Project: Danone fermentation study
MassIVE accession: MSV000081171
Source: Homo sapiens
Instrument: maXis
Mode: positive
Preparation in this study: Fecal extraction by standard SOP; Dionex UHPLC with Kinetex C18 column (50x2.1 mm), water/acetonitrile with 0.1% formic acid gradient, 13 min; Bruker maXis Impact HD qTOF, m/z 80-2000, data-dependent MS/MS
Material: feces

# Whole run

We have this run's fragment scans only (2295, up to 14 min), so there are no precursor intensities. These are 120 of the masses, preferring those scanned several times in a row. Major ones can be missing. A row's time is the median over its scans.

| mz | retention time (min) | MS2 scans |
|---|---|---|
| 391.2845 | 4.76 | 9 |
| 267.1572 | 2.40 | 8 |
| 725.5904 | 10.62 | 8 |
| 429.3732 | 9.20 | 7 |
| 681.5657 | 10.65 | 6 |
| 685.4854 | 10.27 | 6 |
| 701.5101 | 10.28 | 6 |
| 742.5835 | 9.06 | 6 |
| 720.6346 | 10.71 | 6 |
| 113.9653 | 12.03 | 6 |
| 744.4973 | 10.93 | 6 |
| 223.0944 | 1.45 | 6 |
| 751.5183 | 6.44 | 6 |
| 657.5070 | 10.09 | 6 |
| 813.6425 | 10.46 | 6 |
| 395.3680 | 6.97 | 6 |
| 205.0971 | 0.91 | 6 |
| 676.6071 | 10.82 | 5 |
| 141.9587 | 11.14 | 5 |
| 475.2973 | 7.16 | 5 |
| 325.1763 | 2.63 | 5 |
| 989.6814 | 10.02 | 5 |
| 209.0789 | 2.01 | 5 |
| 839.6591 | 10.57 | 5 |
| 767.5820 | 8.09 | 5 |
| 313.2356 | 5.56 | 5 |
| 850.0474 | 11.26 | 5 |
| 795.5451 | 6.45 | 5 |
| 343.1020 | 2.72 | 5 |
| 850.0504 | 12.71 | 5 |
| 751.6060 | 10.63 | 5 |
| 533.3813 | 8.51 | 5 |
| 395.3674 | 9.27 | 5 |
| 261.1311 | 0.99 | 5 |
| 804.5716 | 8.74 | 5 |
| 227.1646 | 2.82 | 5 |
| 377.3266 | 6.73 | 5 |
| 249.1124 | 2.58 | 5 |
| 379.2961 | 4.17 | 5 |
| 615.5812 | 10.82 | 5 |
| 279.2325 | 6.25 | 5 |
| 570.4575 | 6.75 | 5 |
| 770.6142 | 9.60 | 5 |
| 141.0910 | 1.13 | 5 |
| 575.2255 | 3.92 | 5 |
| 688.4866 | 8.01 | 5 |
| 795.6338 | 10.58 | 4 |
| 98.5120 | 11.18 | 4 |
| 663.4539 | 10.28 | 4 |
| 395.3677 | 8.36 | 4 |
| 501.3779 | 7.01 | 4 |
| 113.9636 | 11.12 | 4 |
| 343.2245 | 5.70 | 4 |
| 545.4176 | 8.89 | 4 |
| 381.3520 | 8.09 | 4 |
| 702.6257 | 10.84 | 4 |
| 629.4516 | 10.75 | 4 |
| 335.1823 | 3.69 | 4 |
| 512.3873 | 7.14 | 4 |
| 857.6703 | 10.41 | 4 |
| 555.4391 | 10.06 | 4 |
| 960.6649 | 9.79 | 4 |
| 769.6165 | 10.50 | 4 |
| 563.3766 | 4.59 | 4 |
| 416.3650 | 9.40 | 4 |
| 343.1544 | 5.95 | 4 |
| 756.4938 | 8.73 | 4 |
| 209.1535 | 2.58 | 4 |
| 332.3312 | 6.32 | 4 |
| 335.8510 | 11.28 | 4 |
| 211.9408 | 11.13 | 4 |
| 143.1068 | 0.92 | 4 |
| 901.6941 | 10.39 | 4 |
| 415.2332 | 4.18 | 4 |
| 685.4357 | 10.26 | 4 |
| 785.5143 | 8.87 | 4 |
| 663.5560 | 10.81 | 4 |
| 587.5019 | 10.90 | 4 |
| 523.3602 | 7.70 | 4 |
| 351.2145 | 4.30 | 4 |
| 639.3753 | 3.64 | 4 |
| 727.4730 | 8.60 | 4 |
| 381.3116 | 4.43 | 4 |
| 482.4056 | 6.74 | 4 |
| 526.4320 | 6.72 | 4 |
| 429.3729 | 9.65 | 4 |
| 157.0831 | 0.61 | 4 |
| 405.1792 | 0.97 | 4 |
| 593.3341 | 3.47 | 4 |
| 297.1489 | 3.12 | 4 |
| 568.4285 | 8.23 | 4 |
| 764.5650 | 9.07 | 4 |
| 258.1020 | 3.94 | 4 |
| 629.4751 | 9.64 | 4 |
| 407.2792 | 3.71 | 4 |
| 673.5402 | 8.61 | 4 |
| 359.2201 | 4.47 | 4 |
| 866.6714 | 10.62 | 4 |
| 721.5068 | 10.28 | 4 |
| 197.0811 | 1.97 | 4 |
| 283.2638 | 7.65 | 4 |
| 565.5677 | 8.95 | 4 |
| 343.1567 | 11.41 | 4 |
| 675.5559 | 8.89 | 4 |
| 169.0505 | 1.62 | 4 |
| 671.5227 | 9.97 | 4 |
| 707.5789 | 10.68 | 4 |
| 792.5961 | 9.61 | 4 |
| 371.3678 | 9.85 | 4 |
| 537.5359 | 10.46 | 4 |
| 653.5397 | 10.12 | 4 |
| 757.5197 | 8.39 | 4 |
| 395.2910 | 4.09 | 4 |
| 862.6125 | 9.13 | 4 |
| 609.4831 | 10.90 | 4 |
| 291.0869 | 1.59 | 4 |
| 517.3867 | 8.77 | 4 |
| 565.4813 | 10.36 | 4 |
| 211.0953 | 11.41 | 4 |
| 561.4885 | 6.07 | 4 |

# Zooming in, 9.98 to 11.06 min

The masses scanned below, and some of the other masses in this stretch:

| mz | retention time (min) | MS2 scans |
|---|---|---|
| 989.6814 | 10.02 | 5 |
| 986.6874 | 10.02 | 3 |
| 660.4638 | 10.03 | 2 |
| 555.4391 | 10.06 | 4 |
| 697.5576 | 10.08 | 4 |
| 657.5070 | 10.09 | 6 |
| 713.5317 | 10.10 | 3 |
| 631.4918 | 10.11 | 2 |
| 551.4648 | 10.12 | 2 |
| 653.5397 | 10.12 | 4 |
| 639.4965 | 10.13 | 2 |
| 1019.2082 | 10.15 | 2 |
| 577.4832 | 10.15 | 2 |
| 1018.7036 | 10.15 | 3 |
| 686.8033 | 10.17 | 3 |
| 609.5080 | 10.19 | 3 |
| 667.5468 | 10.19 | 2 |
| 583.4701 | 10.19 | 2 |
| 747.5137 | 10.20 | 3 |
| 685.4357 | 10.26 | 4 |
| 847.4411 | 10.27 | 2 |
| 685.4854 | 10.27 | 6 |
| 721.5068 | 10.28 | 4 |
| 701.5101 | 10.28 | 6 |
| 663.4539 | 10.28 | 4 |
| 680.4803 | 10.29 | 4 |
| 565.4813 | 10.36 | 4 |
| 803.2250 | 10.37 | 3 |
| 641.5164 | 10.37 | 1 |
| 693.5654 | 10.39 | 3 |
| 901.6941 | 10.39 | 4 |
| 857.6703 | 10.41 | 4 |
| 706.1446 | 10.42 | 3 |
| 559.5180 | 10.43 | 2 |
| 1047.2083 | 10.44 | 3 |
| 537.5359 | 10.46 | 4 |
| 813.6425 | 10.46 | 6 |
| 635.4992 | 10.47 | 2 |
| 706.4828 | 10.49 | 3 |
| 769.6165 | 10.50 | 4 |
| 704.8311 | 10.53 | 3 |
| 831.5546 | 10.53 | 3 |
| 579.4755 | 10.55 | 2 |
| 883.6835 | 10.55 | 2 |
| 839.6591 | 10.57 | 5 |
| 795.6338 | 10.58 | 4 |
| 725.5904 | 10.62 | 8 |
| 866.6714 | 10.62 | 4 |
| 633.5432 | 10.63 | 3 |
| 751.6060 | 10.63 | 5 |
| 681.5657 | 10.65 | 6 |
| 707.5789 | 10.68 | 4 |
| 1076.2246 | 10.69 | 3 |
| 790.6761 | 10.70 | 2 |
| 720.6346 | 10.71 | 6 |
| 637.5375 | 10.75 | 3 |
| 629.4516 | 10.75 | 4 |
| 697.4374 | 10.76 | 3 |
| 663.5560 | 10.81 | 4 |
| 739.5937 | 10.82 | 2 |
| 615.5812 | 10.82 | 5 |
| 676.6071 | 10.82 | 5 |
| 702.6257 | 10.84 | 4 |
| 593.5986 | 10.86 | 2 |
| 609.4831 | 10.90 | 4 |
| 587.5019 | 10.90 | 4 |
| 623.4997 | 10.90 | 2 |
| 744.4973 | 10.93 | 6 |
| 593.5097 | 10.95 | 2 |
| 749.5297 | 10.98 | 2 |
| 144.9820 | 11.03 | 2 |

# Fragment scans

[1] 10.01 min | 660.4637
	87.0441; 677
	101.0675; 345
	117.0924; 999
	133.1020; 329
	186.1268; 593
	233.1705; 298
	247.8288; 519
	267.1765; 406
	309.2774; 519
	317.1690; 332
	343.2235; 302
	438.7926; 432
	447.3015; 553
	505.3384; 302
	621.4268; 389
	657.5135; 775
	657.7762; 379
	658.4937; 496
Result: Low-mass fragments fit 133.1020 C10H13+, 87.0441 C4H7O2+.

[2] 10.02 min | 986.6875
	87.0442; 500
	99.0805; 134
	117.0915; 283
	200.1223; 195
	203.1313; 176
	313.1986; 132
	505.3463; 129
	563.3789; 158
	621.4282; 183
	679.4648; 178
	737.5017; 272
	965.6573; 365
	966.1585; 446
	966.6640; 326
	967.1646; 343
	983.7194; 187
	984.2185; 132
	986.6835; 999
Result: Low-mass fragments fit 117.0915 C6H13O2+, 99.0805 C6H11O+, 87.0442 C4H7O2+.

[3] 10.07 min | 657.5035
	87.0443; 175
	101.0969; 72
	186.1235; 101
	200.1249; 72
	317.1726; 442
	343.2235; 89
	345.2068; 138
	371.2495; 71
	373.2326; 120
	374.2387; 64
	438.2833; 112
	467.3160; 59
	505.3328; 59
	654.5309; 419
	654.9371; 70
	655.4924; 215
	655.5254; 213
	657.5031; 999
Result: Low-mass fragments fit 101.0969 C6H13O+, 87.0443 C4H7O2+.

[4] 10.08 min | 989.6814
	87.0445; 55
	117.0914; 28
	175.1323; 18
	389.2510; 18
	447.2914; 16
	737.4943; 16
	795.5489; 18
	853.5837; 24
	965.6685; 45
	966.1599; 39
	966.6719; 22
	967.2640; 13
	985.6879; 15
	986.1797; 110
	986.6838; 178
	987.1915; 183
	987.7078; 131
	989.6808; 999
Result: Low-mass fragments fit 117.0914 C6H13O2+, 87.0445 C4H7O2+.

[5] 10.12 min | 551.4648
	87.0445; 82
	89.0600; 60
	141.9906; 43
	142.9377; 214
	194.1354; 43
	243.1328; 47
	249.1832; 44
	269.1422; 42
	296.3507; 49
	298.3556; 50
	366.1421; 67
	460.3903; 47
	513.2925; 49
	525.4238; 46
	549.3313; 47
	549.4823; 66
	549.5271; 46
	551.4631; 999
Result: Low-mass fragments fit 89.0600 C4H9O2+, 87.0445 C4H7O2+.

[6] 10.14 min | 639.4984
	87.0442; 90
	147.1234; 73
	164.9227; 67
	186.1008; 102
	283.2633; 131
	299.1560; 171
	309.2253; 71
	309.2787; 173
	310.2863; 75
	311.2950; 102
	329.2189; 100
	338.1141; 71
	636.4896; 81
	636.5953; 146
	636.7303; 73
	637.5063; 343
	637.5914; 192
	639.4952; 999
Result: Low-mass fragments fit 87.0442 C4H7O2+.

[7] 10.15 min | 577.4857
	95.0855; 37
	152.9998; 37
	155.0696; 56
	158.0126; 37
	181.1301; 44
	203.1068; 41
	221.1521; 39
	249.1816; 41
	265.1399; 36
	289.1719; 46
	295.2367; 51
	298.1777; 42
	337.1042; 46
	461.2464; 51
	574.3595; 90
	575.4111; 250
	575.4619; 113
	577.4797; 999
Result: Low-mass fragments fit 95.0855 C7H11+.

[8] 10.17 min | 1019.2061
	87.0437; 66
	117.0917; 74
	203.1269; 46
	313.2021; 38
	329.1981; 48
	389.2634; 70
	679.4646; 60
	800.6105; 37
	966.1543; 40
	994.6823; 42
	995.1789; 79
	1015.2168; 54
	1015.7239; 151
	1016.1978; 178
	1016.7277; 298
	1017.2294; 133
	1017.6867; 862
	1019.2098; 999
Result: Low-mass fragments fit 117.0917 C6H13O2+, 87.0437 C4H7O2+.

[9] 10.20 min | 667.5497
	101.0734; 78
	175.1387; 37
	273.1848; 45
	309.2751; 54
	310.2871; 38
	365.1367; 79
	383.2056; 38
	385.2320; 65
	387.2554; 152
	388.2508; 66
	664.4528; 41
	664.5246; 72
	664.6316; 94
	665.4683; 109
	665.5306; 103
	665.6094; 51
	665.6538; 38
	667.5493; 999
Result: Not annotated.

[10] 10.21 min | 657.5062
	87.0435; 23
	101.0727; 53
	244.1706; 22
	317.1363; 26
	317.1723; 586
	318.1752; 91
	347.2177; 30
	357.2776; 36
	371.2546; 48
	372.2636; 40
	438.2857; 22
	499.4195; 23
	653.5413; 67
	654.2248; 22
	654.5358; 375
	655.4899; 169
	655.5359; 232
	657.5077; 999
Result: Ion formula probably C39H70NaO6+. The call may need more than this one scan.

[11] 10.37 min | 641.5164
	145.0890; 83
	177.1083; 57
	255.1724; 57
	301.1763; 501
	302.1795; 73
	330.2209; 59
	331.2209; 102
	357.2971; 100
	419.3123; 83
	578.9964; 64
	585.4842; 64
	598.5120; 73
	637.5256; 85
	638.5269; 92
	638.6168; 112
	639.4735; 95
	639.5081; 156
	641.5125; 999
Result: Mass differences fit HNCO to 598.5120.

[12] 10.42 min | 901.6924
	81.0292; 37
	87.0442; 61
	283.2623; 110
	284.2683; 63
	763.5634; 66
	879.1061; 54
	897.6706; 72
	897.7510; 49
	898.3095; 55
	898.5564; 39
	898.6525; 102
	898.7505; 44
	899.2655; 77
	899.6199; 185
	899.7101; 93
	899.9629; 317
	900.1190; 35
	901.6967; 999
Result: Low-mass fragments fit 87.0442 C4H7O2+.

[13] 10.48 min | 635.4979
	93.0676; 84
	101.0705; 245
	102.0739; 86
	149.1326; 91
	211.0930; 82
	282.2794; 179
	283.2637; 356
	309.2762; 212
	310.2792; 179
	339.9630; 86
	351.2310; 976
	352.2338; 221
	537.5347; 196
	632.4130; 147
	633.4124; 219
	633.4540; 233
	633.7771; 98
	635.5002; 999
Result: Low-mass fragments fit 149.1326 C11H17+, 101.0705 C4H9N2O+.

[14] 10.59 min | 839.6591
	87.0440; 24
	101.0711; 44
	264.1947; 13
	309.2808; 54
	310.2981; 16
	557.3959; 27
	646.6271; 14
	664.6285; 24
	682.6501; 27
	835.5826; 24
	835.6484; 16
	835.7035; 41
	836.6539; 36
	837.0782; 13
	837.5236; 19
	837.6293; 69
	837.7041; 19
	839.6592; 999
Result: Low-mass fragments fit 101.0711 C4H9N2O+, 87.0440 C4H7O2+.

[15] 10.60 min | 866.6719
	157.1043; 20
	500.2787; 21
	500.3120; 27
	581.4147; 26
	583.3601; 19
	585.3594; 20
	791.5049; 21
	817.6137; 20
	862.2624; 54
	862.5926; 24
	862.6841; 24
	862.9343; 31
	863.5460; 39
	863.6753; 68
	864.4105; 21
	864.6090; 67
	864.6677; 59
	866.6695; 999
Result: Ion formula probably C48H93NNaO10+. This ion alone may not settle the call.

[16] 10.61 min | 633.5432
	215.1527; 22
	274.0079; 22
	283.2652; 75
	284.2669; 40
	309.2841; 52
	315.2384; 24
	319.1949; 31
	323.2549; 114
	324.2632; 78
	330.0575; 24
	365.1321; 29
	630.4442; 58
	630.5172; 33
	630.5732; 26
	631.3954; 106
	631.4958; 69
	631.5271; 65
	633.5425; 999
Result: Ion formula probably C38H74NaO5+. This ion alone may not settle the call.

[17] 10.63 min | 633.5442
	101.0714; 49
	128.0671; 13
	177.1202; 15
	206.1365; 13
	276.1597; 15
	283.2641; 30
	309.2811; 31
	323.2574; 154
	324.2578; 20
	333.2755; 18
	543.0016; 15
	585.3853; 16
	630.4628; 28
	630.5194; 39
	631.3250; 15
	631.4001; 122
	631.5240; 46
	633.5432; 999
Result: Ion formula probably C38H74NaO5+. This ion alone may not settle the call.

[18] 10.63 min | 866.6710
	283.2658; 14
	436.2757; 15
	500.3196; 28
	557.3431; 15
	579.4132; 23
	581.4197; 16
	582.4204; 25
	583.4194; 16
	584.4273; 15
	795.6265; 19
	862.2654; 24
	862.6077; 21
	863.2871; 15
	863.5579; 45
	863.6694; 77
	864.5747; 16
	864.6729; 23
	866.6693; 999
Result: Ion formula probably C48H93NNaO10+. This ion alone may not settle the call.

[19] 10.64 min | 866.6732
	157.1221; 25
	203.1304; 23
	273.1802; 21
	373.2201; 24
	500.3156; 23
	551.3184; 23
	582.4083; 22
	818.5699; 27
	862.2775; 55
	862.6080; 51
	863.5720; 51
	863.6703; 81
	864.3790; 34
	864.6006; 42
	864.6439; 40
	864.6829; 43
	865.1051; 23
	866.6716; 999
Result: Ion formula probably C48H93NNaO10+. This ion alone may not settle the call.

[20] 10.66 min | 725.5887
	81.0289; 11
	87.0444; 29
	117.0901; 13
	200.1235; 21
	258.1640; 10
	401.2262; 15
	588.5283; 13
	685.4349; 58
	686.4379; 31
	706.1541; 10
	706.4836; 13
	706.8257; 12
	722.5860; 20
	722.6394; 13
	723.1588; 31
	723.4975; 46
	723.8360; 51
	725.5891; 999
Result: Low-mass fragments fit 87.0444 C4H7O2+.

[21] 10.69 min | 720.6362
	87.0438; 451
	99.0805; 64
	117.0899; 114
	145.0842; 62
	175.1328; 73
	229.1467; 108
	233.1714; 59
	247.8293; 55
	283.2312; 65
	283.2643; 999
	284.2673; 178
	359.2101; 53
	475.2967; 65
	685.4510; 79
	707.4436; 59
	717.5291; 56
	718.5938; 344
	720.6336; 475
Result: Tentatively CCCCCCCCCCCCCCCC(=O)OCCOCCOCCOCCOCCOCCOCCCCCCCCCCCCC or a related isomer (C41H82O8, [M+NH4]+). (p = 0.53).
Peak formulas, by exact mass: 87.0438 C4H7O2+; 99.0805 C6H11O+; 175.1328 C9H19O3+; 229.1467 C15H19NO+•; 283.2643 C18H35O2+; 720.6336 precursor

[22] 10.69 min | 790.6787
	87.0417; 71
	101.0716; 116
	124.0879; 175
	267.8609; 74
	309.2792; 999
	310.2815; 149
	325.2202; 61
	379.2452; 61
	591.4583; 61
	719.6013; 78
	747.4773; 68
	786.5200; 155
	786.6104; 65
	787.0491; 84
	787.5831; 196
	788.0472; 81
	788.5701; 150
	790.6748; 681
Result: Low-mass fragments fit 101.0716 C4H9N2O+.

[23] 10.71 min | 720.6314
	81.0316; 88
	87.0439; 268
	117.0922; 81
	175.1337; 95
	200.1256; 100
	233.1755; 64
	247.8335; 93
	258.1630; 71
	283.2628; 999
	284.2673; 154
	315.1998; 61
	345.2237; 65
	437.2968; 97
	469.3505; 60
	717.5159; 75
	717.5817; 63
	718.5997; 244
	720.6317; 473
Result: Low-mass fragments fit 87.0439 C4H7O2+.

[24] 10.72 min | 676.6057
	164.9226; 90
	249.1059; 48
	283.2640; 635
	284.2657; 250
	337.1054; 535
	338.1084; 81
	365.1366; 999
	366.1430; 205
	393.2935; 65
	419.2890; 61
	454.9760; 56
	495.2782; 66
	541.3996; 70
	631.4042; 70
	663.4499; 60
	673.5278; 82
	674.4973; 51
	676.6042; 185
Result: Ion formula probably C39H82NO7+.

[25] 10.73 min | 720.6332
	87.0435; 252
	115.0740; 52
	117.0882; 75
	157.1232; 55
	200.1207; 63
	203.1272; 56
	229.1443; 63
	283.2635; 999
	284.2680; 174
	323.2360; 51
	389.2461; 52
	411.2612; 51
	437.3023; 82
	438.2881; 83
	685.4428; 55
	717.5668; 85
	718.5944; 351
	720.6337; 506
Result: Tentatively CCCCCCCCCCCCCCCC(=O)OCCOCCOCCOCCOCCOCCOCCCCCCCCCCCCC or a related isomer (C41H82O8, [M+NH4]+). (p = 0.53).
Peak formulas, by exact mass: 87.0435 C4H7O2+; 157.1232 C9H17O2+; 203.1272 C10H19O4+; 229.1443 C12H21O4+; 283.2635 C18H35O2+; 323.2360 C23H31O+; 720.6337 precursor

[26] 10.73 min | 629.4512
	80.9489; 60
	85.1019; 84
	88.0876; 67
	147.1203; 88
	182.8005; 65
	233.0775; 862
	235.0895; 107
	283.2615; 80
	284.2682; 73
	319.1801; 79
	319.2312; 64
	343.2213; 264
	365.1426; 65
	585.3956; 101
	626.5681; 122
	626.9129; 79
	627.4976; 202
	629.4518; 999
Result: Ion formula probably C37H61N2O6+. A better scan would help confirm this.

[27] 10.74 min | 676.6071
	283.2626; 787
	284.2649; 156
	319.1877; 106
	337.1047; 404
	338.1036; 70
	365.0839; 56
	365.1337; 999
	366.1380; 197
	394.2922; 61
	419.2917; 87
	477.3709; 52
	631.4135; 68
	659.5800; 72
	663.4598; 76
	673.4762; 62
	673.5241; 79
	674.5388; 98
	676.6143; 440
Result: Ion formula probably C39H82NO7+.

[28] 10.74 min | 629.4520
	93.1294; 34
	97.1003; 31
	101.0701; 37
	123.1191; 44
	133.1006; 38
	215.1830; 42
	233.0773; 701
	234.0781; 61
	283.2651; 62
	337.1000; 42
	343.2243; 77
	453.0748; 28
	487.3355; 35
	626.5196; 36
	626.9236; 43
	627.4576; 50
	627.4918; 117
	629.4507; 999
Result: Ion formula probably C37H61N2O6+. A better scan would help confirm this. (p = 0.78).
Peak formulas, by exact mass: 101.0701 C4H9N2O+; 133.1006 C10H13+; 233.0773 C8H13N2O6+; 343.2243 C17H31N2O5+; 629.4507 precursor

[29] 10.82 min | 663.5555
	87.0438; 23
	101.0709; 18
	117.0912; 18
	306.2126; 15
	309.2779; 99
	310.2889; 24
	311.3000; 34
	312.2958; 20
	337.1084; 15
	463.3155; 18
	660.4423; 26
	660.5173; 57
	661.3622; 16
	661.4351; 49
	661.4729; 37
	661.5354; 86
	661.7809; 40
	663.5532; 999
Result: Ion formula probably C41H75O6+.

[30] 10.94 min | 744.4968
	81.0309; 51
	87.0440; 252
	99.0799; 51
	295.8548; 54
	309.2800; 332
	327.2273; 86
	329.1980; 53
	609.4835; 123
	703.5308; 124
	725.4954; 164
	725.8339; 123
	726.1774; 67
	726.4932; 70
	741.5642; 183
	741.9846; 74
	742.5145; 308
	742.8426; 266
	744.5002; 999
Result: Low-mass fragments fit 87.0440 C4H7O2+.

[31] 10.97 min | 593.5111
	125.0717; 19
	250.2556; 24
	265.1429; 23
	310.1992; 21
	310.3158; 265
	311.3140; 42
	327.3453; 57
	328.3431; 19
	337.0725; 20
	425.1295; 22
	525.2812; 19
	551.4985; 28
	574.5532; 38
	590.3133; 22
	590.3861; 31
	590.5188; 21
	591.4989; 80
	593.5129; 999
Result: Low-mass fragments fit 125.0717 C6H9N2O+.

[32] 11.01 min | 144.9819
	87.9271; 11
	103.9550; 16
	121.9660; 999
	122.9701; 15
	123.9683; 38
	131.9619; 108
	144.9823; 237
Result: Likely inorganic or metal-containing ion. (p = 0.80)

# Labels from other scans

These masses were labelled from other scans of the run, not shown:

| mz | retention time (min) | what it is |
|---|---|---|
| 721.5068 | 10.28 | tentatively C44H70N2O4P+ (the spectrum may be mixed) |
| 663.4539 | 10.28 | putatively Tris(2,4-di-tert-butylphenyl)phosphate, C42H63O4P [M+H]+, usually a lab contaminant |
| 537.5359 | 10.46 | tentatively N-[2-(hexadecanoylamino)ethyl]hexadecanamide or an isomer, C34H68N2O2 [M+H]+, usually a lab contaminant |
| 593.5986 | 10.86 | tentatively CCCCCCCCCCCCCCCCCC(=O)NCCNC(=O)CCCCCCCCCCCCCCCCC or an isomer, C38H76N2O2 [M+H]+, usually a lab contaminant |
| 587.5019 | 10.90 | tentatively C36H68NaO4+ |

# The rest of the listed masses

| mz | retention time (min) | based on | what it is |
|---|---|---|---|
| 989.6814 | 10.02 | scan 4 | unlabelled |
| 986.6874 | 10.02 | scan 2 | unlabelled |
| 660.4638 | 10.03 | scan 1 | unlabelled |
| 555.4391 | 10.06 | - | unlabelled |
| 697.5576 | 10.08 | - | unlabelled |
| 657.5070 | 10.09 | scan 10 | tentatively C39H70NaO6+ |
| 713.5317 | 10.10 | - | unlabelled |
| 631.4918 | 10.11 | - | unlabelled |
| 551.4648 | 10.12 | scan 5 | unlabelled |
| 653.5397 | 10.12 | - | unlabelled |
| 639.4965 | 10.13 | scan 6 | unlabelled |
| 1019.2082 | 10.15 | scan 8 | unlabelled |
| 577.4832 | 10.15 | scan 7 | unlabelled |
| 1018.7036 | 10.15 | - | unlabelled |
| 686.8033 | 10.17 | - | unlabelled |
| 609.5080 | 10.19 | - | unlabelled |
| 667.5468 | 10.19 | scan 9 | unlabelled |
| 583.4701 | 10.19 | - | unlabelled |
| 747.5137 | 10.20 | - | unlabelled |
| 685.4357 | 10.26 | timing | probably [M+Na]+ of the molecule that gives 663.4539 (putatively Tris(2,4-di-tert-butylphenyl)phosphate), usually a lab contaminant |
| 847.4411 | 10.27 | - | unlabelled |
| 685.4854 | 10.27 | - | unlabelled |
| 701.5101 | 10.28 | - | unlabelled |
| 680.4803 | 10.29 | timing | probably [M+NH4]+ of the molecule that gives 663.4539 (putatively Tris(2,4-di-tert-butylphenyl)phosphate), usually a lab contaminant |
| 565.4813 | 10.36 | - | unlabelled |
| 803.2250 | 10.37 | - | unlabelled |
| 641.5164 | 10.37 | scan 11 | unlabelled |
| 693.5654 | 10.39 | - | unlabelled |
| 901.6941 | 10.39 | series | probably a PEG-type polymer or detergent, in a series with steps of C2H4O |
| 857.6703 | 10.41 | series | probably a PEG-type polymer or detergent, in a series with steps of C2H4O |
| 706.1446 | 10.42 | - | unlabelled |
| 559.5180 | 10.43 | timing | probably [M+Na]+ of the molecule that gives 537.5359 (tentatively N-[2-(hexadecanoylamino)ethyl]hexadecanamide or an isomer), usually a lab contaminant |
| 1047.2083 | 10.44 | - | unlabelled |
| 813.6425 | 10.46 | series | probably a PEG-type polymer or detergent, in a series with steps of C2H4O |
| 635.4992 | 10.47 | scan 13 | unlabelled |
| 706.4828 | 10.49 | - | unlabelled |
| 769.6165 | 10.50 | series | probably a PEG-type polymer or detergent, in a series with steps of C2H4O |
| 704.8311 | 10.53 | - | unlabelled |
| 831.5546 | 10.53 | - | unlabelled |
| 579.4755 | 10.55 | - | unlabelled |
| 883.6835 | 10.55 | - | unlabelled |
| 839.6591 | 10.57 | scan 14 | unlabelled |
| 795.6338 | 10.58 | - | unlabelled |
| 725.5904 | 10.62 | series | probably a PEG-type polymer or detergent, in a series with steps of C2H4O |
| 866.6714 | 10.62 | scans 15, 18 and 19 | tentatively C48H93NNaO10+ |
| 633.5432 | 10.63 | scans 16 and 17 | tentatively C38H74NaO5+ |
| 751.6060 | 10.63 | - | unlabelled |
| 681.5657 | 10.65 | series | probably a PEG-type polymer or detergent, in a series with steps of C2H4O |
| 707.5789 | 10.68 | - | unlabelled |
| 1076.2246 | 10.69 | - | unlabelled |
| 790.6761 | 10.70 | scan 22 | unlabelled |
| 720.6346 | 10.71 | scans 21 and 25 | tentatively CCCCCCCCCCCCCCCC(=O)OCCOCCOCCOCCOCCOCCOCCCCCCCCCCCCC or an isomer, C41H82O8 [M+NH4]+, usually a lab contaminant |
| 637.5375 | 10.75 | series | probably a PEG-type polymer or detergent, in a series with steps of C2H4O |
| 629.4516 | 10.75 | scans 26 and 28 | tentatively C37H61N2O6+ |
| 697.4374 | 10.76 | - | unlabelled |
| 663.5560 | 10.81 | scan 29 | tentatively C41H75O6+ |
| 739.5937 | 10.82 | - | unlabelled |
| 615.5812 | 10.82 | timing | probably [M+Na]+ of the molecule that gives 593.5986 (C38H76N2O2), usually a lab contaminant |
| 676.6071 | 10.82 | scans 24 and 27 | tentatively C39H82NO7+ |
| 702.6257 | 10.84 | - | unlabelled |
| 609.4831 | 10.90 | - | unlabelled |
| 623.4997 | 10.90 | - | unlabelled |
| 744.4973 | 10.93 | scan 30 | unlabelled |
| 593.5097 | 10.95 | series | probably a PEG-type polymer or detergent, in a series with steps of C2H4O |
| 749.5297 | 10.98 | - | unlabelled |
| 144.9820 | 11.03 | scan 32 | probably an inorganic or metal-containing ion |

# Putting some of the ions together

- At 10.28 min, 3 masses probably come from one molecule, putatively Tris(2,4-di-tert-butylphenyl)phosphate (C42H63O4P), usually a lab contaminant: 663.4539 [M+H]+, 685.4357 [M+Na]+ and 680.4803 [M+NH4]+.
- At 10.46 min, 2 masses probably come from one molecule, tentatively N-[2-(hexadecanoylamino)ethyl]hexadecanamide or an isomer (C34H68N2O2), usually a lab contaminant: 537.5359 [M+H]+ and 559.5180 [M+Na]+.
- At 10.86 min, 2 masses probably come from one molecule, tentatively CCCCCCCCCCCCCCCCCC(=O)NCCNC(=O)CCCCCCCCCCCCCCCCC or an isomer (C38H76N2O2), usually a lab contaminant: 593.5986 [M+H]+ and 615.5812 [M+Na]+.